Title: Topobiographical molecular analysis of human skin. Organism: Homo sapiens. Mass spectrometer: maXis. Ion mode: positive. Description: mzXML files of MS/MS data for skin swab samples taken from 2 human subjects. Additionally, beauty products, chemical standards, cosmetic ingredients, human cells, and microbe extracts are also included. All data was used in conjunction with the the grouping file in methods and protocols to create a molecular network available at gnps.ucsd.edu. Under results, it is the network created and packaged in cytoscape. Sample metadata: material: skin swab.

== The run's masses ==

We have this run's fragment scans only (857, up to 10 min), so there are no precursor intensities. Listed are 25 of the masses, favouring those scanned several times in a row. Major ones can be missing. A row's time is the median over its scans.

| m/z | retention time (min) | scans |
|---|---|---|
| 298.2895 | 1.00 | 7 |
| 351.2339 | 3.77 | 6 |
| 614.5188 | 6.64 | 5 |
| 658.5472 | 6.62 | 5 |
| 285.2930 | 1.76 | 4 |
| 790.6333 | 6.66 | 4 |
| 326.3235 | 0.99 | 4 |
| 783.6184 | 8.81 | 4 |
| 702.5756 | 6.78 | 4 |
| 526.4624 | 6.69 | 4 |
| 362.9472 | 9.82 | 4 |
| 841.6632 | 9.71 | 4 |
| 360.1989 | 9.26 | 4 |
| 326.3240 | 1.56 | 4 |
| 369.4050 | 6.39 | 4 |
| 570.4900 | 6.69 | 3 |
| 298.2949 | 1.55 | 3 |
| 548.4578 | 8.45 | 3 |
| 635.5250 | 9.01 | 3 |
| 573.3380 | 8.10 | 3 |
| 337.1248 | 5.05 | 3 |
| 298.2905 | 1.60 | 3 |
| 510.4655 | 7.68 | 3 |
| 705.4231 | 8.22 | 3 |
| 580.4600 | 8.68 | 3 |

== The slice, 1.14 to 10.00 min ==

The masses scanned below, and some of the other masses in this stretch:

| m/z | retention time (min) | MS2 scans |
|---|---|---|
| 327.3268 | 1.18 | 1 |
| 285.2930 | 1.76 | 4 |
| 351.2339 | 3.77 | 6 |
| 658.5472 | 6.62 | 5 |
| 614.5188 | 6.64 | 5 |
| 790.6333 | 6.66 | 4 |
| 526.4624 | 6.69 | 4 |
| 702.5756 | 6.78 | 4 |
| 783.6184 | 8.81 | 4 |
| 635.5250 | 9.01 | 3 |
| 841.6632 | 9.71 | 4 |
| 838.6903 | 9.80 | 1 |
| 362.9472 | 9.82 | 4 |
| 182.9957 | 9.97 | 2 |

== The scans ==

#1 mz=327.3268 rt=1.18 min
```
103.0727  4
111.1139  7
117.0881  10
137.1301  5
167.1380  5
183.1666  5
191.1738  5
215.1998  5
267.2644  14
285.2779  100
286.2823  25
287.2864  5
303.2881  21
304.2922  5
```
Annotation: Peaks explained: 285.2779 C18H37O2+, 267.2644 C18H35O+, 215.1998 C13H27O2+, 137.1301 C10H17+. Composition C21H43O2+; not identified further.
Candidates for C21H42O2 [M+H]+, with the chance of each: 0.18 propyl octadecanoate, CCCCCCCCCCCCCCCCCC(=O)OCCC; 0.09 propan-2-yl octadecanoate, CCCCCCCCCCCCCCCCCC(=O)OC(C)C; 0.05 Pentadecyl hexanoate, CCCCCCCCCCCCCCCOC(=O)CCCCC; 0.68 something else

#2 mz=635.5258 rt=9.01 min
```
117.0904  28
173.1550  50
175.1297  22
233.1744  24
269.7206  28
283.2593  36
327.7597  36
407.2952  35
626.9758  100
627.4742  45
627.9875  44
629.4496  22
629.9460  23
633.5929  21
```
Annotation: Tentative composition C39H71O6+. A better scan would help confirm this.

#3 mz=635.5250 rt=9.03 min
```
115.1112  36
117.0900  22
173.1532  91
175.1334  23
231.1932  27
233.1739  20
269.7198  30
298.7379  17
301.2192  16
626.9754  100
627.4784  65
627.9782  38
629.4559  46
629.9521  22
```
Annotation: Tentative composition C39H71O6+. A better scan would help confirm this.

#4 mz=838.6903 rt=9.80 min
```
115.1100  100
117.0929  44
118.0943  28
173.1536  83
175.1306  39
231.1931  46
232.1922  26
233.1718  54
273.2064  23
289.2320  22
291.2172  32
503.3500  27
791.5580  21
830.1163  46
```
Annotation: Fragments: 233.1718 C12H25O4+, 173.1536 C10H21O2+, 115.1100 C7H15O+. Tentative composition C53H92NO6+.

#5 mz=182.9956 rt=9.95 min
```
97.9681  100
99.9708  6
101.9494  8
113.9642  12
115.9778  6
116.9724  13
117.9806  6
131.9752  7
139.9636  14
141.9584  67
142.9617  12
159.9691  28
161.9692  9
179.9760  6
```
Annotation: Reads as inorganic or metal-containing ion.

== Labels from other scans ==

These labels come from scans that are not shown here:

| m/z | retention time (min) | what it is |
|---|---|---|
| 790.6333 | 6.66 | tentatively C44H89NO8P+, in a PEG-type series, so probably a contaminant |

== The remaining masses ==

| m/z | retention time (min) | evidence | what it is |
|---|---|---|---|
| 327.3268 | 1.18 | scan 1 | C21H43O2+ |
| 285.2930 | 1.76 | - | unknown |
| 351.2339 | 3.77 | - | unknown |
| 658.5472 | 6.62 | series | probably an ethoxylated polymer, in a series with steps of C2H4O |
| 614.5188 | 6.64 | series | probably an ethoxylated polymer, in a series with steps of C2H4O |
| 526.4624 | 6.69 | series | probably an ethoxylated polymer, in a series with steps of C2H4O |
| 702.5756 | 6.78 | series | probably an ethoxylated polymer, in a series with steps of C2H4O |
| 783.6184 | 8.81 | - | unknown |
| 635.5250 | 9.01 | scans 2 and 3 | tentatively C39H71O6+ |
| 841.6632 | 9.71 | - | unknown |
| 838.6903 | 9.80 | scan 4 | tentatively C53H92NO6+ |
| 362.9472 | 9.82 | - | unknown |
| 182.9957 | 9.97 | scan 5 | probably an inorganic or metal-containing ion |